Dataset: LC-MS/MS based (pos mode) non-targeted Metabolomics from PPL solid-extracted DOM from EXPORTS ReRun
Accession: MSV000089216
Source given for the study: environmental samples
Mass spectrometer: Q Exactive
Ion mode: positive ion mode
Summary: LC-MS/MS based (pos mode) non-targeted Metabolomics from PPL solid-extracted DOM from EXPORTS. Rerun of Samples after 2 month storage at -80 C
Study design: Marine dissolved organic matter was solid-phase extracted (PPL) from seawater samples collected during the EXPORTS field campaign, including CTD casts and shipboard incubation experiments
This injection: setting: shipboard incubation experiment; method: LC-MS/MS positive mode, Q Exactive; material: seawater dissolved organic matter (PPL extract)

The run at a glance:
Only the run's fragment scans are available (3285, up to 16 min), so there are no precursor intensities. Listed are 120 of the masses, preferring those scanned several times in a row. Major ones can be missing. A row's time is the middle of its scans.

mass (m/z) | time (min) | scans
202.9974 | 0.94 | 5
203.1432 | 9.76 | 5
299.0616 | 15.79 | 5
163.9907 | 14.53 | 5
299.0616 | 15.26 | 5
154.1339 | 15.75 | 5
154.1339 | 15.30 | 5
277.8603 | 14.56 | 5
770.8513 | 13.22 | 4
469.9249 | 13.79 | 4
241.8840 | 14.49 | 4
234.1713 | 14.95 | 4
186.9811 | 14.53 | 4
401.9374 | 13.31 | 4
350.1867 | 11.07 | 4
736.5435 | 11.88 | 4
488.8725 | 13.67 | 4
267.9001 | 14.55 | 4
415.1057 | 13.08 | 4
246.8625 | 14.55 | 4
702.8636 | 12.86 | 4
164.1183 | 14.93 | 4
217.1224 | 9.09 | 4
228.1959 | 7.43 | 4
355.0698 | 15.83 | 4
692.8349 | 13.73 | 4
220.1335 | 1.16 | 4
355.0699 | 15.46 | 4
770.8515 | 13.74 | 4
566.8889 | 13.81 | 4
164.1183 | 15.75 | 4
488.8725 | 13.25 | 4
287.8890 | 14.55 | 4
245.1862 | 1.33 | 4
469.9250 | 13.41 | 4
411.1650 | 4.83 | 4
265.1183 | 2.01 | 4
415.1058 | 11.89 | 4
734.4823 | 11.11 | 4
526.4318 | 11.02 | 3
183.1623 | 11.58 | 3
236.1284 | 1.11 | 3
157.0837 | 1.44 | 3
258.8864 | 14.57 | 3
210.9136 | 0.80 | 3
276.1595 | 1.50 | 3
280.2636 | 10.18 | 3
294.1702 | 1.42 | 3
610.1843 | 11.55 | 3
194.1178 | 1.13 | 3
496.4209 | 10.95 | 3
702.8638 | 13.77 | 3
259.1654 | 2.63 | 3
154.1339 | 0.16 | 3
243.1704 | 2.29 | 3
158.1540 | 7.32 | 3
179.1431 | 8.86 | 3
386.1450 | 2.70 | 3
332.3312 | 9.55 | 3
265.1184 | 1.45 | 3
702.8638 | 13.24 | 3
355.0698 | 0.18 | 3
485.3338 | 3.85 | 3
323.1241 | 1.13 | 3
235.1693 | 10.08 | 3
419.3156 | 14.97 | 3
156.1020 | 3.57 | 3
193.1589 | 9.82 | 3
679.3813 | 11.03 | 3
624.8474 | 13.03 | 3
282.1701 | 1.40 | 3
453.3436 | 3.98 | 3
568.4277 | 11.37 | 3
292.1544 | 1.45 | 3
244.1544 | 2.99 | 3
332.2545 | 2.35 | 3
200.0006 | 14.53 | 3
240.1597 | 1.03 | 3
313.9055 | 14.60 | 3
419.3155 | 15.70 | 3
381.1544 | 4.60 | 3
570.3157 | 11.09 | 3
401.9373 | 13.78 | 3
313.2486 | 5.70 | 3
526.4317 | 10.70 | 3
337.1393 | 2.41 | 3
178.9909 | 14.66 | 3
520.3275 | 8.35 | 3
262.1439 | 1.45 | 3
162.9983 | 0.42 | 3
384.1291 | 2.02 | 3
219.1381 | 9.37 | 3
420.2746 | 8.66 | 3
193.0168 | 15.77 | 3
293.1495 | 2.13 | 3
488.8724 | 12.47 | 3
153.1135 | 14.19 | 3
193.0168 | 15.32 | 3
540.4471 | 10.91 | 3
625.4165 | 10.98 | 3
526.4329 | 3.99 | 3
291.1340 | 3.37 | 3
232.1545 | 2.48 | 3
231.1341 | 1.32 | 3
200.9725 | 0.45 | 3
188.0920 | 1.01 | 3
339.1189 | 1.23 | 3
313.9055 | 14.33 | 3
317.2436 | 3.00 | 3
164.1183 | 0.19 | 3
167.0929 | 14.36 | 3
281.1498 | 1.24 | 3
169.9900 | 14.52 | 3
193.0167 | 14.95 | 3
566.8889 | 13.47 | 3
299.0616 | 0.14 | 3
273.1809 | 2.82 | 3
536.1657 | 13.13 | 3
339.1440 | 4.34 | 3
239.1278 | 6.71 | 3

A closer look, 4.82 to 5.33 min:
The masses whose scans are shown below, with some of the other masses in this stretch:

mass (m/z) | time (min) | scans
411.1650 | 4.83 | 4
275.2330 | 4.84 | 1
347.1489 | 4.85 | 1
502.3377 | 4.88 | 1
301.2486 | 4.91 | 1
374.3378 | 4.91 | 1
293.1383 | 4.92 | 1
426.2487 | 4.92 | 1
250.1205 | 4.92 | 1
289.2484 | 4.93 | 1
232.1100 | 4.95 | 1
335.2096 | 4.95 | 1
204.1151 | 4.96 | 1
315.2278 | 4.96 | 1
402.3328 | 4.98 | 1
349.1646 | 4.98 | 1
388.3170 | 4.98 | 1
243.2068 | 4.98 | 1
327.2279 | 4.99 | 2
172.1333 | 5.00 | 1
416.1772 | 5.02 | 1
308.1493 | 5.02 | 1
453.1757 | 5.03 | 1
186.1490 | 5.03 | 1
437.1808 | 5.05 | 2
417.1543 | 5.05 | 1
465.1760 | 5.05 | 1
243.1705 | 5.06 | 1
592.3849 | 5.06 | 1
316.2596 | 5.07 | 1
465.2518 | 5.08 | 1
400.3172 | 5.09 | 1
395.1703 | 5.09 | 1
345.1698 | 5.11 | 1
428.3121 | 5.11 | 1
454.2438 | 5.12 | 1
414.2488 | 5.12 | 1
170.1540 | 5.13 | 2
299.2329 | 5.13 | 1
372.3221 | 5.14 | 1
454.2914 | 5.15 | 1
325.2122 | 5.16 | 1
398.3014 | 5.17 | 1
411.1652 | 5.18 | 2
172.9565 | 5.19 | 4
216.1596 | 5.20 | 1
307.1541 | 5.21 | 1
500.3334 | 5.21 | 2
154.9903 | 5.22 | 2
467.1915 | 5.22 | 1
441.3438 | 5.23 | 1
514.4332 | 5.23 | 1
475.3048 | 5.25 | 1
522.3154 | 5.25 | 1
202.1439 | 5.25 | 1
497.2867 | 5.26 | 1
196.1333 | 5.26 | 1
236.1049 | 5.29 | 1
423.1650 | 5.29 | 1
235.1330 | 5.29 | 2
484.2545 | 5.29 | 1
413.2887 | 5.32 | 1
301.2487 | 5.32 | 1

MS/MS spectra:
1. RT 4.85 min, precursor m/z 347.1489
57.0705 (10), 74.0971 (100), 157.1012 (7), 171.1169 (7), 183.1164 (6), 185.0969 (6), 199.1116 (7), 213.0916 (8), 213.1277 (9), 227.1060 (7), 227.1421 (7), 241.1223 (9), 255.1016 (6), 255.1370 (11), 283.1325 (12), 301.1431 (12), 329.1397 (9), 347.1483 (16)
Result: C19H23O6+; most likely C19H22O6 as [M+H]+. No structure assigned. Much of the strong signal is not assigned to this ion.

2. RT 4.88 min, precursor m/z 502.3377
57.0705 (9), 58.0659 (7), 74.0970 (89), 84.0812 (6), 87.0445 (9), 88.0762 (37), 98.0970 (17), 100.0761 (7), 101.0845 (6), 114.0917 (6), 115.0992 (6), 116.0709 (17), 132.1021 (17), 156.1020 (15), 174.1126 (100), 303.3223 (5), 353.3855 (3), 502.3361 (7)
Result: Candidate ion formulas, none certain: C26H48NO8+, score 0.76. If C26H48NO8+: peaks explained: 174.1126 C8H16NO3+, 156.1020 C8H14NO2+, 87.0445 C4H7O2+, 57.0705 C4H9+.

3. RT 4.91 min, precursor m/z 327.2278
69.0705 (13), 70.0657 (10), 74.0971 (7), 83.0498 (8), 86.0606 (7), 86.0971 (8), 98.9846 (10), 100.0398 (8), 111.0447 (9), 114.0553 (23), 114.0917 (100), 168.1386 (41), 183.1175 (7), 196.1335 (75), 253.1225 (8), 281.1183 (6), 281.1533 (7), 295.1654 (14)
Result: C17H31N2O4+; most likely C17H30N2O4 as [M+H]+. No structure assigned. Confidence 0.85.
Peak assignments: 69.0705 C5H9+; 70.0657 C4H8N+; 74.0971 C4H12N+; 83.0498 C5H7O+; 86.0606 C4H8NO+; 86.0971 C5H12N+; 100.0398 C4H6NO2+; 111.0447 C6H7O2+; 114.0553 C5H8NO2+; 114.0917 C6H12NO+; 168.1386 C10H18NO+ (loss of C7H13NO3); 183.1175 C14H15+; 196.1335 C11H18NO2+ (loss of C6H13NO2)

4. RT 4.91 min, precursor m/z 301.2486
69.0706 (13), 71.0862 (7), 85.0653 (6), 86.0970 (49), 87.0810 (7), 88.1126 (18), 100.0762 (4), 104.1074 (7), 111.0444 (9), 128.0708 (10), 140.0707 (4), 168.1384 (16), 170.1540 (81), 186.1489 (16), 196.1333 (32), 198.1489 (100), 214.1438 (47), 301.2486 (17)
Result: Ion formula C16H33N2O3+; adduct and structure open. Confidence 1.00.
Peak assignments: 69.0706 C5H9+; 71.0862 C5H11+; 85.0653 C5H9O+; 86.0970 C5H12N+; 87.0810 C5H11O+; 88.1126 C5H14N+; 100.0762 C5H10NO+; 104.1074 C5H14NO+ (loss of C11H19NO2); 111.0444 C6H7O2+; 128.0708 C6H10NO2+ (loss of C10H23NO); 140.0707 C7H10NO2+; 168.1384 C10H18NO+ (loss of C6H15NO2); 170.1540 C10H20NO+ (loss of C6H13NO2); 186.1489 C10H20NO2+ (loss of C6H13NO); 198.1489 C11H20NO2+ (loss of C5H13NO); 214.1438 C11H20NO3+ (loss of C5H13N); 301.2486 C16H33N2O3+ precursor

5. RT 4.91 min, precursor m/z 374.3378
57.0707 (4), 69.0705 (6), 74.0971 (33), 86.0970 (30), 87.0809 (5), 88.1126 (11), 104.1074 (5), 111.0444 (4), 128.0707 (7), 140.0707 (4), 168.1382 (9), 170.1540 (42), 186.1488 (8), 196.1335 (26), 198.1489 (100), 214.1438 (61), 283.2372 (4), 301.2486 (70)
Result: Low-mass fragments fit 170.1540 C10H20NO+, 128.0707 C6H10NO2+, 104.1074 C5H14NO+, 88.1126 C5H14N+, 87.0809 C5H11O+, 86.0970 C5H12N+, 74.0971 C4H12N+, 69.0705 C5H9+. Candidate ion formulas, none certain: C20H44N3O3+, score 0.14.

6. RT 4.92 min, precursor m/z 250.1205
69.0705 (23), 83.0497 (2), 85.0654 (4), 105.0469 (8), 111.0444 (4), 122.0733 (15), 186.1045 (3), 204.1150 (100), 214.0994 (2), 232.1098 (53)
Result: C11H21ClNO3+; most likely C11H20ClNO3 as [M+H]+. No structure assigned. Confidence 0.97. Class: Fatty Acyls.
Candidates for C11H20ClNO3 [M+H]+, with the chance of each: O=C(O)CCCCC(=O)NCCCCCCl (in silico): 21%; not listed: 79%
Peak assignments: 69.0705 C5H9+ (loss of C6H12ClNO3); 105.0469 C5H10Cl+ (loss of C6H11NO3); 122.0733 C5H13ClN+ (loss of C6H8O3); 204.1150 C10H19ClNO+ (loss of CH2O2); 232.1098 C11H19ClNO2+ (loss of H2O)

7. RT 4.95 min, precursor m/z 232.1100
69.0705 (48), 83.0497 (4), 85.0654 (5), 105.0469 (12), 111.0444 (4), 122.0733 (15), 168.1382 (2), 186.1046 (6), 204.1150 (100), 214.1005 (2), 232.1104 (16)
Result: Comes out with scan 6, and the two masses fit one molecule, C11H20ClNO3, as [M+H]+ there and [M+H-H2O]+ here. So this ion is probably C11H19ClNO2+.
Peak assignments: 69.0705 C5H9+ (loss of C6H10ClNO2); 85.0654 C5H9O+ (loss of C6H10ClNO); 105.0469 C5H10Cl+ (loss of C6H9NO2); 111.0444 C6H7O2+ (loss of C5H12ClN); 122.0733 C5H13ClN+ (loss of C6H6O2); 186.1046 C10H17ClN+ (loss of CH2O2); 204.1150 C10H19ClNO+ (loss of CO); 232.1104 C11H19ClNO2+ precursor

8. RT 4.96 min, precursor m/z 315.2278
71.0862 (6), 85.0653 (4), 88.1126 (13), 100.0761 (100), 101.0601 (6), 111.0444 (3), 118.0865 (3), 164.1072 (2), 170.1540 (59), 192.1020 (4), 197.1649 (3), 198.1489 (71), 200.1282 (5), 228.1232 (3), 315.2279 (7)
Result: C16H31N2O4+; most likely C16H30N2O4 as [M+H]+. No structure assigned. Confidence 0.98.
Candidates for C16H30N2O4 [M+H]+, with the chance of each: CCCCCNC(=O)CCCCC(=O)NCCCCC(=O)O (in silico): 11%; not listed: 89%
Peak assignments: 71.0862 C5H11+; 88.1126 C5H14N+; 100.0761 C5H10NO+; 101.0601 C5H9O2+; 170.1540 C10H20NO+ (loss of C6H11NO3); 198.1489 C11H20NO2+ (loss of C5H11NO2); 200.1282 C10H18NO3+ (loss of C6H13NO); 315.2279 C16H31N2O4+ precursor

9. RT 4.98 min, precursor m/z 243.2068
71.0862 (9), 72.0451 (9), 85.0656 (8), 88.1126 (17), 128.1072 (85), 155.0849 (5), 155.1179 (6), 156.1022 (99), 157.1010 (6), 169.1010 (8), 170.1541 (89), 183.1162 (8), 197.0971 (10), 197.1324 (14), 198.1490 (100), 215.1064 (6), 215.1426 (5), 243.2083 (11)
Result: C13H27N2O2+; most likely C13H26N2O2 as [M+H]+. No structure assigned. Confidence 1.00. Class: Fatty Acyls.
Peak assignments: 71.0862 C5H11+ (loss of C8H16N2O2); 72.0451 C3H6NO+ (loss of C10H21NO); 85.0656 C5H9O+ (loss of C8H18N2O); 88.1126 C5H14N+ (loss of C8H13NO2); 128.1072 C7H14NO+ (loss of C6H13NO); 155.1179 C8H15N2O+ (loss of C5H12O); 156.1022 C8H14NO2+ (loss of C5H13N); 170.1541 C10H20NO+ (loss of C3H7NO); 198.1490 C11H20NO2+ (loss of C2H7N); 243.2083 C13H27N2O2+ precursor

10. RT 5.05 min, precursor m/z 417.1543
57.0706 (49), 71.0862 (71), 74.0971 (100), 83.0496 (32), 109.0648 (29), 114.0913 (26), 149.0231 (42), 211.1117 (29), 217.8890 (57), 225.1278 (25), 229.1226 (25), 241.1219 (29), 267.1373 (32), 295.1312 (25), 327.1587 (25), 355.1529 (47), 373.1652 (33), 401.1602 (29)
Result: Best ion formula, uncertain: C22H25O8+. Another ion of the same compound would help confirm this. Confidence 0.66.
Peak assignments: 57.0706 C4H9+; 71.0862 C5H11+; 83.0496 C5H7O+; 109.0648 C7H9O+; 149.0231 C8H5O3+; 211.1117 C15H15O+; 225.1278 C16H17O+ (loss of C6H8O7); 229.1226 C15H17O2+ (loss of C7H8O6); 373.1652 C21H25O6+ (loss of CO2)

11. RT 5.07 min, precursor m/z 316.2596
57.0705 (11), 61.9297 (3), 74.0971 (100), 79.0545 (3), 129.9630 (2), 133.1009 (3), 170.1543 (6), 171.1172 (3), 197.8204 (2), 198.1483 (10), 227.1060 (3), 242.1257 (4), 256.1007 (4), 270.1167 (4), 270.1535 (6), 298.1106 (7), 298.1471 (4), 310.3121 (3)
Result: Ion formula C16H34N3O3+; adduct and structure open. Another ion of the same compound would help confirm this. Confidence 0.96.
Peak assignments: 57.0705 C4H9+; 74.0971 C4H12N+; 170.1543 C10H20NO+ (loss of C6H14N2O2)

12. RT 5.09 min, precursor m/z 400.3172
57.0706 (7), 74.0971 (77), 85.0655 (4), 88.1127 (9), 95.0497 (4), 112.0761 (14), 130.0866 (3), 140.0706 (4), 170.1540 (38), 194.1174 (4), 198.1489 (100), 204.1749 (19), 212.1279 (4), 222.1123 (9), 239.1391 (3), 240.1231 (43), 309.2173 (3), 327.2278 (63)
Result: Best ion formula, uncertain: C21H42N3O4+. Another ion of the same compound would help confirm this. Confidence 0.56.
Peak assignments: 57.0706 C4H9+; 74.0971 C4H12N+; 88.1127 C5H14N+; 112.0761 C6H10NO+; 140.0706 C7H10NO2+; 170.1540 C10H20NO+; 194.1174 C11H16NO2+; 198.1489 C11H20NO2+; 204.1749 C14H22N+; 212.1279 C11H18NO3+ (loss of C10H24N2O); 327.2278 C17H31N2O4+ (loss of C4H11N)

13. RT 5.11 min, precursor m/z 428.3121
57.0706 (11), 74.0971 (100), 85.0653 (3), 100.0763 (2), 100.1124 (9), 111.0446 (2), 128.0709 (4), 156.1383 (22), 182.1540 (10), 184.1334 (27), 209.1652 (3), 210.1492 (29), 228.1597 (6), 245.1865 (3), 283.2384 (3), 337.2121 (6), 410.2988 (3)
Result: C22H42N3O5+; most likely C22H41N3O5 as [M+H]+. No structure assigned. A better scan would help confirm this. Confidence 0.90.
Candidates for C22H41N3O5 [M+H]+, with the chance of each: CCC(=O)NCCCCCC(=O)NCCCCCC(=O)NCCCCCC(=O)OC (in silico): 15%; not listed: 85%
Peak assignments: 57.0706 C4H9+; 74.0971 C4H12N+; 100.1124 C6H14N+; 128.0709 C6H10NO2+; 156.1383 C9H18NO+; 182.1540 C11H20NO+; 184.1334 C10H18NO2+; 210.1492 C12H20NO2+; 228.1597 C12H22NO3+

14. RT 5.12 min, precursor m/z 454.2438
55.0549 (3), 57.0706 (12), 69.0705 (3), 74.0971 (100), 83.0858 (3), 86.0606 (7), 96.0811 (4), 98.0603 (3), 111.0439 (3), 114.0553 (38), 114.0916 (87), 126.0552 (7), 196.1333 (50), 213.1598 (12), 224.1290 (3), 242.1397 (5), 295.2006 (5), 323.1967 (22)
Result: Low-mass fragments fit 126.0552 C6H8NO2+, 114.0916 C6H12NO+, 114.0553 C5H8NO2+, 86.0606 C4H8NO+, 74.0971 C4H12N+.

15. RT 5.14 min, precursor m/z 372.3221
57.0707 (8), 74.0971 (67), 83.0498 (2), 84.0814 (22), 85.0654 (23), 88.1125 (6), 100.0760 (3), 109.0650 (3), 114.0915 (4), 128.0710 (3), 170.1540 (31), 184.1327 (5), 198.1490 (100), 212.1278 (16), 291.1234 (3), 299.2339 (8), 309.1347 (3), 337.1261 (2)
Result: Candidate ion formulas, none certain: C20H42N3O3+, score 0.58. If right, neutral C20H41N3O3, [M+H]+. If C20H42N3O3+: fragments: 299.2339 C16H31N2O3+, 198.1490 C11H20NO2+, 170.1540 C10H20NO+, 114.0915 C6H12NO+, 88.1125 C5H14N+, 85.0654 C5H9O+, 84.0814 C5H10N+, 74.0971 C4H12N+, 57.0707 C4H9+.

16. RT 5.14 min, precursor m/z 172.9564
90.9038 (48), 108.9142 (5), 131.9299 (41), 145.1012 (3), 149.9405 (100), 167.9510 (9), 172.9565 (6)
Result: Reads as inorganic or metal-containing ion. Confidence 0.80.

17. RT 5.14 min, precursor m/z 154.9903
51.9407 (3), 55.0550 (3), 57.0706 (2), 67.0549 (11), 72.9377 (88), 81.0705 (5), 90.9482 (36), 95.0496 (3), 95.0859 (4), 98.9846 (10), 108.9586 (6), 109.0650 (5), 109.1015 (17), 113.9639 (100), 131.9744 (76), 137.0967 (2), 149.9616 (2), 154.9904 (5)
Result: Reads as inorganic or metal-containing ion. Confidence 0.80.

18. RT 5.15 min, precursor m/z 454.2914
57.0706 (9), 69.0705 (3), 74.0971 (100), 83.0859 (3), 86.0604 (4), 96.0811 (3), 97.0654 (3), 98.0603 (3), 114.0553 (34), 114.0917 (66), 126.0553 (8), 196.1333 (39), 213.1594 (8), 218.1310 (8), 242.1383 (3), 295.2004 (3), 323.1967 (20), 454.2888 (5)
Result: Candidate ion formulas, none certain: C23H40N3O6+, score 0.59. If right, neutral C23H39N3O6, [M+H]+. If C23H40N3O6+: peaks explained: 323.1967 C17H27N2O4+, 213.1594 C11H21N2O2+, 196.1333 C11H18NO2+, 126.0553 C6H8NO2+, 114.0917 C6H12NO+, 114.0553 C5H8NO2+, 86.0604 C4H8NO+, 74.0971 C4H12N+, 57.0706 C4H9+.

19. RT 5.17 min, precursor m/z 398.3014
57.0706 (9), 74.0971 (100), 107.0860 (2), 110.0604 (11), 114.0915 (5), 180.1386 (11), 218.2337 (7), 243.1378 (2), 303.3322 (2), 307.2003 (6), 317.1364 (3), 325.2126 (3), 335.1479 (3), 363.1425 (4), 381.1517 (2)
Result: Candidate ion formulas, none certain: C21H40N3O4+, score 0.56. If right, neutral C21H39N3O4, [M+H]+. If C21H40N3O4+: assigned ions: 180.1386 C11H18NO+, 114.0915 C6H12NO+, 110.0604 C6H8NO+, 74.0971 C4H12N+, 57.0706 C4H9+.

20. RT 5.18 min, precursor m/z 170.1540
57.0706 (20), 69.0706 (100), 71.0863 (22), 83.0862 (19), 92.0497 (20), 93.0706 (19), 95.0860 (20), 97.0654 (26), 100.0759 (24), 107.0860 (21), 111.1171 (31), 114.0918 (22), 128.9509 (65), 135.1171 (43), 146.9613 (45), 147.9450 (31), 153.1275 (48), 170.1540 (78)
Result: C10H20NO+; most likely C10H19NO as [M+H]+. No structure assigned. Confidence 0.74.
Peak assignments: 57.0706 C4H9+ (loss of C6H11NO); 69.0706 C5H9+ (loss of C5H11NO); 71.0863 C5H11+ (loss of C5H9NO); 83.0862 C6H11+ (loss of C4H9NO); 93.0706 C7H9+; 95.0860 C7H11+ (loss of C3H9NO); 97.0654 C6H9O+ (loss of C4H11N); 100.0759 C5H10NO+ (loss of C5H10); 107.0860 C8H11+; 111.1171 C8H15+ (loss of C2H5NO); 114.0918 C6H12NO+ (loss of C4H8); 135.1171 C10H15+ (loss of H2O + NH3); 153.1275 C10H17O+ (loss of NH3); 170.1540 C10H20NO+ precursor

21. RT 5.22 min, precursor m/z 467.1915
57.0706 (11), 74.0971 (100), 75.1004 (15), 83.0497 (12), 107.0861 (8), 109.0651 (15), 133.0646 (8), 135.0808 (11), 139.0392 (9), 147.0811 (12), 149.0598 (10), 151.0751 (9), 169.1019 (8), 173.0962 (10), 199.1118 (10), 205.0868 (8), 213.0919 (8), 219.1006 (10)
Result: Low-mass fragments fit 173.0962 C12H13O+, 169.1019 C13H13+, 139.0392 C7H7O3+, 135.0808 C9H11O+, 109.0651 C7H9O+, 107.0861 C8H11+, 83.0497 C5H7O+.

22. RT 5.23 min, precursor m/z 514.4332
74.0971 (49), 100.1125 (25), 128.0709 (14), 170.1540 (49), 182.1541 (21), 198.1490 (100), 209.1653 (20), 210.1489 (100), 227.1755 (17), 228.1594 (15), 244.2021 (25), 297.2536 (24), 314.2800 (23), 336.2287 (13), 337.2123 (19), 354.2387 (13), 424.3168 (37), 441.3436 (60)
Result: Low-mass fragments fit 170.1540 C10H20NO+, 128.0709 C6H10NO2+, 100.1125 C6H14N+, 74.0971 C4H12N+.

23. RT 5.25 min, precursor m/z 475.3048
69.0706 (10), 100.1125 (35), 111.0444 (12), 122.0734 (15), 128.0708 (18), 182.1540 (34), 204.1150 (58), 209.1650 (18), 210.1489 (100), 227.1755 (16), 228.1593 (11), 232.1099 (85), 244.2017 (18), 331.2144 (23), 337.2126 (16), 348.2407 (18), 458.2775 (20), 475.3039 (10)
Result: Low-mass fragments fit 128.0708 C6H10NO2+, 111.0444 C6H7O2+, 100.1125 C6H14N+.

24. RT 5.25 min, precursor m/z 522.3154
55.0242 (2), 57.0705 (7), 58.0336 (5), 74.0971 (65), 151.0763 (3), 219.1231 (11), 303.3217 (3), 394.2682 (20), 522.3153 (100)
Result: C25H45N3NaO7+; most likely C25H45N3O7 as [M+Na]+. No structure assigned. Confidence 0.89. Class: Fatty Acyls. Another ion of the same compound would help confirm this.
Peak assignments: 57.0705 C4H9+; 74.0971 C4H12N+; 151.0763 C9H11O2+; 219.1231 C10H19O5+; 394.2682 C19H37N3NaO4+ (loss of C6H8O3); 522.3153 C25H45N3NaO7+ precursor

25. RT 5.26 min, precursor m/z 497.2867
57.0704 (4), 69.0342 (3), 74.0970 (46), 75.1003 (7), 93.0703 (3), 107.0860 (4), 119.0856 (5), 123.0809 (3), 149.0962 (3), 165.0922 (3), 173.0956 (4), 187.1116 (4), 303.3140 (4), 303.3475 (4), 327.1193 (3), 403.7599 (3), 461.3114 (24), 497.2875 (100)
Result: Precursor loses HCl to 461.3114. Low-mass fragments fit 149.0962 C10H13O+, 123.0809 C8H11O+, 119.0856 C9H11+, 107.0860 C8H11+, 93.0703 C7H9+, 74.0970 C4H12N+, 57.0704 C4H9+.

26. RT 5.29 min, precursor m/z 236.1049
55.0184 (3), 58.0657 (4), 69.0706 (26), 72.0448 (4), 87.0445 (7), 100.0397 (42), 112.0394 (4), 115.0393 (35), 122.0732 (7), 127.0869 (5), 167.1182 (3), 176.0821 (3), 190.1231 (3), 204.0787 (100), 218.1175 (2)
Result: C10H19ClNO3+; most likely C10H18ClNO3 as [M+H]+. No structure assigned. Confidence 0.81.
Candidates for C10H18ClNO3 [M+H]+, with the chance of each: COC(=O)CCC(=O)NCCCCCCl (in silico): 23%; not listed: 77%
Peak assignments: 69.0706 C5H9+ (loss of C5H10ClNO3); 87.0445 C4H7O2+ (loss of C6H12ClNO); 100.0397 C4H6NO2+ (loss of C6H13ClO); 115.0393 C5H7O3+ (loss of C5H12ClN); 122.0732 C5H13ClN+ (loss of C5H6O3); 204.0787 C9H15ClNO2+ (loss of CH4O)

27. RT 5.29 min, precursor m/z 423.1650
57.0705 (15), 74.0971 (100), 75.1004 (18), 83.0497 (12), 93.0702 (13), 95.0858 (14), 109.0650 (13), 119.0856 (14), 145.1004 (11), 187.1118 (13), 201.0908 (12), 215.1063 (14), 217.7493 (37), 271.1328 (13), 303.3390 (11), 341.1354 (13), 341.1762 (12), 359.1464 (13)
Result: Best ion formula, uncertain: C21H27O9+. A better scan would help confirm this.

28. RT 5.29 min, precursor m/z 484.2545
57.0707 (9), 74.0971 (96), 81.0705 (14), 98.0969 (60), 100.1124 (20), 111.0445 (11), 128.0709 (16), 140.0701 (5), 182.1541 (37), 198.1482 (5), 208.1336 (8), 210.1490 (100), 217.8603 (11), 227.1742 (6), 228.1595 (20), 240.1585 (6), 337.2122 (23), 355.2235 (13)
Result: Best ion formula, uncertain: C24H38NO9+. The call may need more than this one scan. Confidence 0.69.
Peak assignments: 57.0707 C4H9+; 81.0705 C6H9+; 111.0445 C6H7O2+; 182.1541 C11H20NO+; 208.1336 C12H18NO2+; 210.1490 C12H20NO2+; 228.1595 C12H22NO3+

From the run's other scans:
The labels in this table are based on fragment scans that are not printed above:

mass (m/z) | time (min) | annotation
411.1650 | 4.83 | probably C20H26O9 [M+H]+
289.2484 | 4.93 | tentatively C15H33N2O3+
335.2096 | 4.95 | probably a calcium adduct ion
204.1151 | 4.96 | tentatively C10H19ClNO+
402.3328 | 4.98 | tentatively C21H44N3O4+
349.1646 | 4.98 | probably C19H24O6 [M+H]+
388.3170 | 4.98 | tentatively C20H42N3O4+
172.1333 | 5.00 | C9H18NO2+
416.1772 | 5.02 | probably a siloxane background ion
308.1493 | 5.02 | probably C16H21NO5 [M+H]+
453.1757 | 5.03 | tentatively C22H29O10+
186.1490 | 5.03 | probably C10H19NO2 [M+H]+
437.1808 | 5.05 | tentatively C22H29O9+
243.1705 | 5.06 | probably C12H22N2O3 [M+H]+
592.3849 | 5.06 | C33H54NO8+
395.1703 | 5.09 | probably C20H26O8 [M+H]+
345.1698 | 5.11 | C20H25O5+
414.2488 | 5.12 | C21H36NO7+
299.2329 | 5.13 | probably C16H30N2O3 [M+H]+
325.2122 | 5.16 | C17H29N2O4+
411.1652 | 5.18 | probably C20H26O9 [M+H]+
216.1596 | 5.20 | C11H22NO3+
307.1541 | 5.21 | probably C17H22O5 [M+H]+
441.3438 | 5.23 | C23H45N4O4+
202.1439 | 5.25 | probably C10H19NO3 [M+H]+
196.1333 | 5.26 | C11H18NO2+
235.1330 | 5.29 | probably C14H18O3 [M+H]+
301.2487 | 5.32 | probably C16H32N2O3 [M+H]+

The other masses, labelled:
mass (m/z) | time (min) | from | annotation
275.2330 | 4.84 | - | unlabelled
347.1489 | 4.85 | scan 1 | probably C19H22O6 [M+H]+ (the spectrum may be mixed)
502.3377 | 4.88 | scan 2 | unlabelled
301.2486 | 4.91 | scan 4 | C16H33N2O3+
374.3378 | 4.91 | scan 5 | unlabelled
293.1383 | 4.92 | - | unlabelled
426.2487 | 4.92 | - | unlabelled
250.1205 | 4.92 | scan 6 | probably C11H20ClNO3 [M+H]+
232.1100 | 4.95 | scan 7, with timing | probably [M+H-H2O]+ of the molecule that gives 250.1205 (C11H20ClNO3)
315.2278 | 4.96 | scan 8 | probably C16H30N2O4 [M+H]+
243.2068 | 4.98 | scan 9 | probably C13H26N2O2 [M+H]+
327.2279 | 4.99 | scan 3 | probably C17H30N2O4 [M+H]+
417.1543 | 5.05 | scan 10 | tentatively C22H25O8+
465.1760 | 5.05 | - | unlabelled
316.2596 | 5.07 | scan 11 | probably C16H34N3O3+
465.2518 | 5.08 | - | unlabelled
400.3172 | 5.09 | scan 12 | tentatively C21H42N3O4+
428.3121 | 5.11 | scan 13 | probably C22H41N3O5 [M+H]+
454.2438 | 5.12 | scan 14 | unlabelled
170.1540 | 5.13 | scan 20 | probably C10H19NO [M+H]+
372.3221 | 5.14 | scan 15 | unlabelled
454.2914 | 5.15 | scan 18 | unlabelled
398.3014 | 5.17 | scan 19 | unlabelled
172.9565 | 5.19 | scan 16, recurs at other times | probably an inorganic or metal-containing ion (perhaps background, or a peak's tail)
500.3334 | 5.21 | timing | probably [M+H]+ of the molecule that gives 522.3154 (C25H45N3O7)
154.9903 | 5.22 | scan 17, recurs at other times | probably an inorganic or metal-containing ion (perhaps background, or a peak's tail)
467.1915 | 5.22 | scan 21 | unlabelled
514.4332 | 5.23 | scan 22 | unlabelled
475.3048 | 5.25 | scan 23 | unlabelled
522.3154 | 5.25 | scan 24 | probably C25H45N3O7 [M+Na]+
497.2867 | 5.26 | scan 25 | unlabelled
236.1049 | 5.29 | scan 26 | probably C10H18ClNO3 [M+H]+
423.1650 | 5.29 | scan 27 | tentatively C21H27O9+
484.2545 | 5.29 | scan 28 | tentatively C24H38NO9+
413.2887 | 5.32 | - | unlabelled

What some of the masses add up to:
- At 4.92 min, 2 masses probably come from one molecule, C11H20ClNO3: 250.1205 [M+H]+ and 232.1100 [M+H-H2O]+.
- At 5.25 min, 2 masses probably come from one molecule, C25H45N3O7: 522.3154 [M+Na]+ and 500.3334 [M+H]+.